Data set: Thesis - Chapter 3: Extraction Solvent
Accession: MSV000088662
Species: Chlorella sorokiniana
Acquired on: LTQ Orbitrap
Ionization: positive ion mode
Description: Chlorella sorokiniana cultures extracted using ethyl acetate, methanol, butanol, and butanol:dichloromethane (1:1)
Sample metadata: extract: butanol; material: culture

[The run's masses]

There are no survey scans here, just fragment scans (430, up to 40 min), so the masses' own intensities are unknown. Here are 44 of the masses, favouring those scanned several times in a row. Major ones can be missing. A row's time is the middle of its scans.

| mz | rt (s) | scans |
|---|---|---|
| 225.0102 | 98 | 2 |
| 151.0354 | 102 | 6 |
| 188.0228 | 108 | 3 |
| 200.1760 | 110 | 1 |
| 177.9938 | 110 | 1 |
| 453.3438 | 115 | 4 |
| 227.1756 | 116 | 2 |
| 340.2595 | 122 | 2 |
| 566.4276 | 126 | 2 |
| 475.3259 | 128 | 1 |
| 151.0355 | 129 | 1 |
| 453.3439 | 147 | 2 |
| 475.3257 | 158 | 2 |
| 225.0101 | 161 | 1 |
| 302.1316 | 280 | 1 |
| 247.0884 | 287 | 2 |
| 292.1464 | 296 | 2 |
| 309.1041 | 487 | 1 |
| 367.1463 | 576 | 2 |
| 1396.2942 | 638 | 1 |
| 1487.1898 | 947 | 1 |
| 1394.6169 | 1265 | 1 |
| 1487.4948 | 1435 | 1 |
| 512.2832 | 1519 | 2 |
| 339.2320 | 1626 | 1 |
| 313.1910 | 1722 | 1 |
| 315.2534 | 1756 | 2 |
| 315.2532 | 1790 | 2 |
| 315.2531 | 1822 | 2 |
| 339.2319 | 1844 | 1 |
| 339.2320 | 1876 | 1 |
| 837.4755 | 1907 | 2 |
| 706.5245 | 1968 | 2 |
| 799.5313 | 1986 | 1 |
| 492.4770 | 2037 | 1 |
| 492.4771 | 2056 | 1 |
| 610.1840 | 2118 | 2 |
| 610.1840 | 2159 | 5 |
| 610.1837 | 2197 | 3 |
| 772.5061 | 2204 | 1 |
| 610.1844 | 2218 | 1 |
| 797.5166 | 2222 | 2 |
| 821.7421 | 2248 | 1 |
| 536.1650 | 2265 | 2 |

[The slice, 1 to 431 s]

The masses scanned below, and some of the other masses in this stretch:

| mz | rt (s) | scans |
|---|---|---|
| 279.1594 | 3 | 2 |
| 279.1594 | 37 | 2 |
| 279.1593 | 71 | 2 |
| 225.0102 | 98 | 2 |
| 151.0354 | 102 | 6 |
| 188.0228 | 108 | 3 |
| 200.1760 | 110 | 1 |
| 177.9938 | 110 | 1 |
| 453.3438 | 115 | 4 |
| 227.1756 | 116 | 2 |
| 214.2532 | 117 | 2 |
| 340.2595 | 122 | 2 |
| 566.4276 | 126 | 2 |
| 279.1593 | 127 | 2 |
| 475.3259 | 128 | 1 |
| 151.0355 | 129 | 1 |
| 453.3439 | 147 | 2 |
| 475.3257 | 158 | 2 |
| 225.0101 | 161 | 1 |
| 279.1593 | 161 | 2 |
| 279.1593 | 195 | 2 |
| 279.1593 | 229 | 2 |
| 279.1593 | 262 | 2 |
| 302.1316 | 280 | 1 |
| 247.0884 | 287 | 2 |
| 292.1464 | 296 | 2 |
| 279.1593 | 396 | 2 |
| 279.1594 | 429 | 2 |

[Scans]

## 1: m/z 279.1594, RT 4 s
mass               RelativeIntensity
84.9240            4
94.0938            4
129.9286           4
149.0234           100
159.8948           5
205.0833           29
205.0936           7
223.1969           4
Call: Likely formula C16H22O4 ([M+H]+, ion C16H23O4+). Class: Benzene and substituted derivatives. A better scan would help confirm this.

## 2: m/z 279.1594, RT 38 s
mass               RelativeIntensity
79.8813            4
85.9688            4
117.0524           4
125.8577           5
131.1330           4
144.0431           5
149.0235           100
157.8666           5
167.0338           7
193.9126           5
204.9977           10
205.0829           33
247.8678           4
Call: Likely formula C16H22O4 ([M+H]+, ion C16H23O4+). A better scan would help confirm this.
Ranked candidates for C16H22O4 [M+H]+:
- 0.28 Dibutyl phthalate, CCCCOC(=O)c1ccccc1C(=O)OCCCC
- 0.05 Diisobutyl phthalate, CC(C)COC(=O)c1ccccc1C(=O)OCC(C)C
- 0.03 Dibutyl terephthalate, CCCCOC(=O)c1ccc(C(=O)OCCCC)cc1
- 0.64 none of these
Fragment ions:
- 167.0338 C8H7O4+

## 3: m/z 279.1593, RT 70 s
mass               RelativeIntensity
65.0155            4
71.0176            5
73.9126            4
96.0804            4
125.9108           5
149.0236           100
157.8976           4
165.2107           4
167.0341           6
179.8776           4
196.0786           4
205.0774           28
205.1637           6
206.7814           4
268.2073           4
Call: Ion formula C16H23O4+; adduct and structure open. Class: Benzene and substituted derivatives. A better scan would help confirm this.
Fragment ions:
- 167.0341 C8H7O4+

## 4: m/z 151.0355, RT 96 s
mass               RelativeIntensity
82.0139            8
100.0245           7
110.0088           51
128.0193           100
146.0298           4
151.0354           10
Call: Likely magnesium adduct ion: MgC5H7N2O2+.

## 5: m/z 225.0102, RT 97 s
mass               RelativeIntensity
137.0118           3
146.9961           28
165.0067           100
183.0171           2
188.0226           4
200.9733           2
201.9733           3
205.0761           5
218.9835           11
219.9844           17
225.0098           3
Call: Tentative composition C7H10KN2O2S+.
Fragment ions:
- 146.9961 C5H4KN2O+
- 165.0067 C5H6KN2O2+
- 225.0098 C7H10KN2O2S+ precursor

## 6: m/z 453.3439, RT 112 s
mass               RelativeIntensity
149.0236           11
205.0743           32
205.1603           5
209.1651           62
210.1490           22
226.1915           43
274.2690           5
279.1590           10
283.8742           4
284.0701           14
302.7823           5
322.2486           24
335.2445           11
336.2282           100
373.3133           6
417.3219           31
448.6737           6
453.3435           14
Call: Tentative composition C24H45N4O4+.
Fragment ions:
- 205.0743 C11H11NO3+•
- 209.1651 C12H21N2O+
- 210.1490 C12H20NO2+
- 226.1915 C12H24N3O+
- 279.1590 C16H23O4+
- 322.2486 C18H32N3O2+
- 335.2445 C18H31N4O2+
- 336.2282 C18H30N3O3+
- 417.3219 C24H41N4O2+
- 453.3435 C24H45N4O4+ precursor

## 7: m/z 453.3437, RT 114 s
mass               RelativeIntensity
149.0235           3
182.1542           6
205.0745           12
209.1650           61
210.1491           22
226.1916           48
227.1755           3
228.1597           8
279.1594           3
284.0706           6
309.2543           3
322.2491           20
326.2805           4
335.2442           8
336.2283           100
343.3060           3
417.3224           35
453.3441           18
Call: Tentative composition C24H45N4O4+.
Fragment ions:
- 182.1542 C11H20NO+
- 209.1650 C12H21N2O+
- 210.1491 C12H20NO2+
- 226.1916 C12H24N3O+
- 228.1597 C12H22NO3+
- 322.2491 C18H32N3O2+
- 335.2442 C18H31N4O2+
- 336.2283 C18H30N3O3+
- 417.3224 C24H41N4O2+
- 453.3441 C24H45N4O4+ precursor

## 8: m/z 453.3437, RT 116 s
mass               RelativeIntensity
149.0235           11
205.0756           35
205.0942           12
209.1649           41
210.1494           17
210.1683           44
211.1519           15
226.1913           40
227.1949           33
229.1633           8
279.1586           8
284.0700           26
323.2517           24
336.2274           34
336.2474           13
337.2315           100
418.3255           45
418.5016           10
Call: Tentative composition C24H45N4O4+. A better scan would help confirm this. Some main peaks are unassigned, so the spectrum may be mixed.

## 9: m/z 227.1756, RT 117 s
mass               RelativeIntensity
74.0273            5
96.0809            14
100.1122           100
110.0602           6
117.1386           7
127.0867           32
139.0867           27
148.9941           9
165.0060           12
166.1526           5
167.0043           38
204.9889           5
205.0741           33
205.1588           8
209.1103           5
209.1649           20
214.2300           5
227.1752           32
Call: Tentative composition C12H23N2O2+. A better scan would help confirm this.
Fragment ions:
- 96.0809 C6H10N+
- 100.1122 C6H14N+
- 110.0602 C6H8NO+
- 117.1386 C6H17N2+
- 127.0867 C6H11N2O+
- 139.0867 C7H11N2O+
- 209.1649 C12H21N2O+
- 227.1752 C12H23N2O2+ precursor

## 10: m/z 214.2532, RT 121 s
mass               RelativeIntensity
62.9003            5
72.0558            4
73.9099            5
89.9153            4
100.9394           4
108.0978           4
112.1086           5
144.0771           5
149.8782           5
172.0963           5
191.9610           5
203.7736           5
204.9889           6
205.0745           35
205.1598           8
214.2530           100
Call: Unknown.

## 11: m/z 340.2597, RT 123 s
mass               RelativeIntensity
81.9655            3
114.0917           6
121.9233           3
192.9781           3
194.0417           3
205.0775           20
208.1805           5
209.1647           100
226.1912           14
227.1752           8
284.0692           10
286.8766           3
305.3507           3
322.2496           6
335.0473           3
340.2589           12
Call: Tentatively O=C1CCCCCNC(=O)CCCCCNC(=O)CCCCCN1 (C18H33N3O3, [M+H]+).
Ranked candidates for C18H33N3O3 [M+H]+:
- 0.59 O=C1CCCCCNC(=O)CCCCCNC(=O)CCCCCN1
- 0.41 none of these
Fragment ions:
- 114.0917 C6H12NO+
- 208.1805 C12H22N3+
- 209.1647 C12H21N2O+
- 226.1912 C12H24N3O+
- 227.1752 C12H23N2O2+
- 322.2496 C18H32N3O2+
- 340.2589 C18H34N3O3+ precursor

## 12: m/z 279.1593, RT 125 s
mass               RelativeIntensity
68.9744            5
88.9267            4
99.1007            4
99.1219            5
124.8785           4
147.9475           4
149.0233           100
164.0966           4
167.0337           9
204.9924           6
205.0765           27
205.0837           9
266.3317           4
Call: Likely formula C16H22O4 ([M+H]+, ion C16H23O4+). Class: Benzene and substituted derivatives. A better scan would help confirm this.
Ranked candidates for C16H22O4 [M+H]+:
- 0.35 Dibutyl phthalate, CCCCOC(=O)c1ccccc1C(=O)OCCCC
- 0.04 Diisobutyl phthalate, CC(C)COC(=O)c1ccccc1C(=O)OCC(C)C
- 0.61 none of these
Fragment ions:
- 167.0337 C8H7O4+

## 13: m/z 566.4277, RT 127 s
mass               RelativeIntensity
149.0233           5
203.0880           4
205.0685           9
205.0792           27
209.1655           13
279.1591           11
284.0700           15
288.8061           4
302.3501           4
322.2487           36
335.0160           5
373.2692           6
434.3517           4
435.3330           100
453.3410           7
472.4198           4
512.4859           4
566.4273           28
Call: Tentative composition C30H56N5O5+.
Fragment ions:
- 209.1655 C12H21N2O+
- 279.1591 C16H23O4+
- 322.2487 C18H32N3O2+
- 373.2692 C19H37N2O5+
- 434.3517 C29H44N3+
- 435.3330 C24H43N4O3+
- 566.4273 C30H56N5O5+ precursor

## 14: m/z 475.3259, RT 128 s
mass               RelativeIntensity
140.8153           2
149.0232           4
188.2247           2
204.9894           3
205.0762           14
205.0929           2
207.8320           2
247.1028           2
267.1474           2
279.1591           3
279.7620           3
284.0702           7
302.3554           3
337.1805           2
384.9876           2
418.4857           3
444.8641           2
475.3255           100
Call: Tentative composition C24H44N4NaO4+. Another ion of the same compound would help confirm this.

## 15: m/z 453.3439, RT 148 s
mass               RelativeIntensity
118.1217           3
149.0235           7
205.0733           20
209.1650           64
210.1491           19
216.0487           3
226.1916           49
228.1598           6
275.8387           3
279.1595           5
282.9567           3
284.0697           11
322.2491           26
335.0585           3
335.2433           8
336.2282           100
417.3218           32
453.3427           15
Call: Tentative composition C24H45N4O4+.
Fragment ions:
- 205.0733 C11H11NO3+•
- 209.1650 C12H21N2O+
- 210.1491 C12H20NO2+
- 226.1916 C12H24N3O+
- 228.1598 C12H22NO3+
- 279.1595 C16H23O4+
- 322.2491 C18H32N3O2+
- 335.2433 C18H31N4O2+
- 336.2282 C18H30N3O3+
- 417.3218 C24H41N4O2+
- 453.3427 C24H45N4O4+ precursor

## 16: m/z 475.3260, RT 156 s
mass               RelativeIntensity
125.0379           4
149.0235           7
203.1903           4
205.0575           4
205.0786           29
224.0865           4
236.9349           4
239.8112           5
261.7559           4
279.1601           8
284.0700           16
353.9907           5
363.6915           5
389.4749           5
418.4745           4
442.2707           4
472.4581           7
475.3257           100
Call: Tentative composition C24H44N4NaO4+. Another ion of the same compound would help confirm this.

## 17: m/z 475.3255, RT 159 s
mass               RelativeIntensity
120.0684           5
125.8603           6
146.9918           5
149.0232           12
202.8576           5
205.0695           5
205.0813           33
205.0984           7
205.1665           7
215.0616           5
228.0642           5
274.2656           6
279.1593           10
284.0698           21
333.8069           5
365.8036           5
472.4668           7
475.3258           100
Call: Tentative composition C24H44N4NaO4+. Another ion of the same compound would help confirm this.

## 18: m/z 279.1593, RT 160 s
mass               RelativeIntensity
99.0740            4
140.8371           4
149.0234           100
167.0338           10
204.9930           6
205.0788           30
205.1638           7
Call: Tentative composition C16H23O4+.
Ranked candidates for C16H22O4 [M+H]+:
- 0.21 Diisobutyl phthalate, CC(C)COC(=O)c1ccccc1C(=O)OCC(C)C
- 0.04 Dibutyl phthalate, CCCCOC(=O)c1ccccc1C(=O)OCCCC
- 0.75 none of these
Fragment ions:
- 167.0338 C8H7O4+

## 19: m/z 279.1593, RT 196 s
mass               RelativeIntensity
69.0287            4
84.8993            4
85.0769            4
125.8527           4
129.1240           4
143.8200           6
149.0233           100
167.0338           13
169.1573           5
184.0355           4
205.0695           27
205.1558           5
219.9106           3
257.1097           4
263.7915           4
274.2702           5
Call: Likely formula C16H22O4 ([M+H]+, ion C16H23O4+). Class: Benzene and substituted derivatives. A better scan would help confirm this.
Fragment ions:
- 167.0338 C8H7O4+

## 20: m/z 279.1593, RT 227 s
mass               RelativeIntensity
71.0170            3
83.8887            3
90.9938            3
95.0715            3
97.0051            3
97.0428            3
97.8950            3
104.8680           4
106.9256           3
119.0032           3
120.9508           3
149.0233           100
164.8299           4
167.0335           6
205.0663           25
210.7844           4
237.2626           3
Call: Likely formula C16H22O4 ([M+H]+, ion C16H23O4+). Class: Benzene and substituted derivatives. A better scan would help confirm this.
Fragment ions:
- 167.0335 C8H7O4+

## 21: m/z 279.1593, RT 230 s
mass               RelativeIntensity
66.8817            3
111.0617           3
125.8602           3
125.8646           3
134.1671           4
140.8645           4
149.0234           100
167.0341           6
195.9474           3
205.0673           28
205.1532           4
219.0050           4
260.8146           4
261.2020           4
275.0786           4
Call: Likely formula C16H22O4 ([M+H]+, ion C16H23O4+). Class: Benzene and substituted derivatives.
Fragment ions:
- 167.0341 C8H7O4+

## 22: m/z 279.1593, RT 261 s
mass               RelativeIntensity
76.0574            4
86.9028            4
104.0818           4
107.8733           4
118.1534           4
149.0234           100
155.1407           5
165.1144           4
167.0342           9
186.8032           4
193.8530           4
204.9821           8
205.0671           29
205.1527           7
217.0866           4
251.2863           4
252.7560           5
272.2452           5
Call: Likely formula C16H22O4 ([M+H]+, ion C16H23O4+). Class: Benzene and substituted derivatives. A better scan would help confirm this.
Fragment ions:
- 167.0342 C8H7O4+
- 217.0866 C13H13O3+

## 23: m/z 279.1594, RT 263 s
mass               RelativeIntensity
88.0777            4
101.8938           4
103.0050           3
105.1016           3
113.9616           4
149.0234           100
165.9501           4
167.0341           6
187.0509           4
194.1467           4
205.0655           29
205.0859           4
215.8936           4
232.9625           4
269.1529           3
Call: Likely formula C16H22O4 ([M+H]+, ion C16H23O4+). Class: Benzene and substituted derivatives.
Fragment ions:
- 167.0341 C8H7O4+
- 205.0859 C12H13O3+

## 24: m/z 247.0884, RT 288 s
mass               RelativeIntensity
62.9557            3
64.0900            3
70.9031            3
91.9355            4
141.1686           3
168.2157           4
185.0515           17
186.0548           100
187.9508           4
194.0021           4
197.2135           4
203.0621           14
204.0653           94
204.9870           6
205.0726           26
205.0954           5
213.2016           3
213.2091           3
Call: Likely calcium adduct ion: CaC12H17NO2+.

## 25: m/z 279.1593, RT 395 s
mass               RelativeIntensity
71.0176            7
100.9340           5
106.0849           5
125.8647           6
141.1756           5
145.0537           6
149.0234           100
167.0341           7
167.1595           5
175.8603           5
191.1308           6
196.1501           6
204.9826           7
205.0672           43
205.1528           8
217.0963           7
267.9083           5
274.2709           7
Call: Likely formula C16H22O4 ([M+H]+, ion C16H23O4+). Class: Benzene and substituted derivatives. A better scan would help confirm this.
Fragment ions:
- 167.0341 C8H7O4+

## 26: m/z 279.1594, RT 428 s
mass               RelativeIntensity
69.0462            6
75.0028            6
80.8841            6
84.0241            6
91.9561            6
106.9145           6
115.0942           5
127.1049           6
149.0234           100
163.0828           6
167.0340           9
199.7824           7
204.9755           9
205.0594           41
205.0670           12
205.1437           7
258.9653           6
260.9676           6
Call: Likely formula C16H22O4 ([M+H]+, ion C16H23O4+). Class: Benzene and substituted derivatives. A better scan would help confirm this.
Ranked candidates for C16H22O4 [M+H]+:
- 0.24 Dibutyl phthalate, CCCCOC(=O)c1ccccc1C(=O)OCCCC
- 0.03 Diisobutyl phthalate, CC(C)COC(=O)c1ccccc1C(=O)OCC(C)C
- 0.73 none of these
Fragment ions:
- 167.0340 C8H7O4+

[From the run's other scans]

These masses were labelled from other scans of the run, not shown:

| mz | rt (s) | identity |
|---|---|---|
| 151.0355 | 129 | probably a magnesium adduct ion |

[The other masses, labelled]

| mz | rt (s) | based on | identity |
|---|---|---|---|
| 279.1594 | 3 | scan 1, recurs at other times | probably C16H22O4 [M+H]+ (perhaps background, or a peak's tail) |
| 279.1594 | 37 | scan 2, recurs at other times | probably C16H22O4 [M+H]+ (perhaps background, or a peak's tail) |
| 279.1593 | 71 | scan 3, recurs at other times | probably C16H23O4+ (perhaps background, or a peak's tail) |
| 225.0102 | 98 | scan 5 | tentatively C7H10KN2O2S+ |
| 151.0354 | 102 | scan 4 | probably a magnesium adduct ion |
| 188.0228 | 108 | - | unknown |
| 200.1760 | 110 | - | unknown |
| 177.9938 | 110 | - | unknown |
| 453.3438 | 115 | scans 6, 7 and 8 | tentatively C24H45N4O4+ |
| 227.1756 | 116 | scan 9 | tentatively C12H23N2O2+ |
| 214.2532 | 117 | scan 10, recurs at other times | unknown (perhaps background, or a peak's tail) |
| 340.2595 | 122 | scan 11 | tentatively O=C1CCCCCNC(=O)CCCCCNC(=O)CCCCCN1, C18H33N3O3 [M+H]+, usually a lab contaminant |
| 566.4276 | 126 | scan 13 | tentatively C30H56N5O5+ |
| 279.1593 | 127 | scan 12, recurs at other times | probably C16H22O4 [M+H]+ (perhaps background, or a peak's tail) |
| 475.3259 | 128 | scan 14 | tentatively C24H44N4NaO4+ |
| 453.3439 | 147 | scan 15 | tentatively C24H45N4O4+ |
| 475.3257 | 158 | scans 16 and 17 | tentatively C24H44N4NaO4+ |
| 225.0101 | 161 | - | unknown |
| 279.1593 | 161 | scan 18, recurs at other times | tentatively C16H23O4+ (perhaps background, or a peak's tail) |
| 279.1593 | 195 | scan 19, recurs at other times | probably C16H22O4 [M+H]+ (perhaps background, or a peak's tail) |
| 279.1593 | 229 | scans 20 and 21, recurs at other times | probably C16H22O4 [M+H]+ (perhaps background, or a peak's tail) |
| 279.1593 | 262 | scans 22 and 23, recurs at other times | probably C16H22O4 [M+H]+ (perhaps background, or a peak's tail) |
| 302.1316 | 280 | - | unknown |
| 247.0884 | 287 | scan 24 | probably a calcium adduct ion |
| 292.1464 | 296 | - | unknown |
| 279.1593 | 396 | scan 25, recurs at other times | probably C16H22O4 [M+H]+ (perhaps background, or a peak's tail) |
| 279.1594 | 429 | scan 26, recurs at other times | probably C16H22O4 [M+H]+ (perhaps background, or a peak's tail) |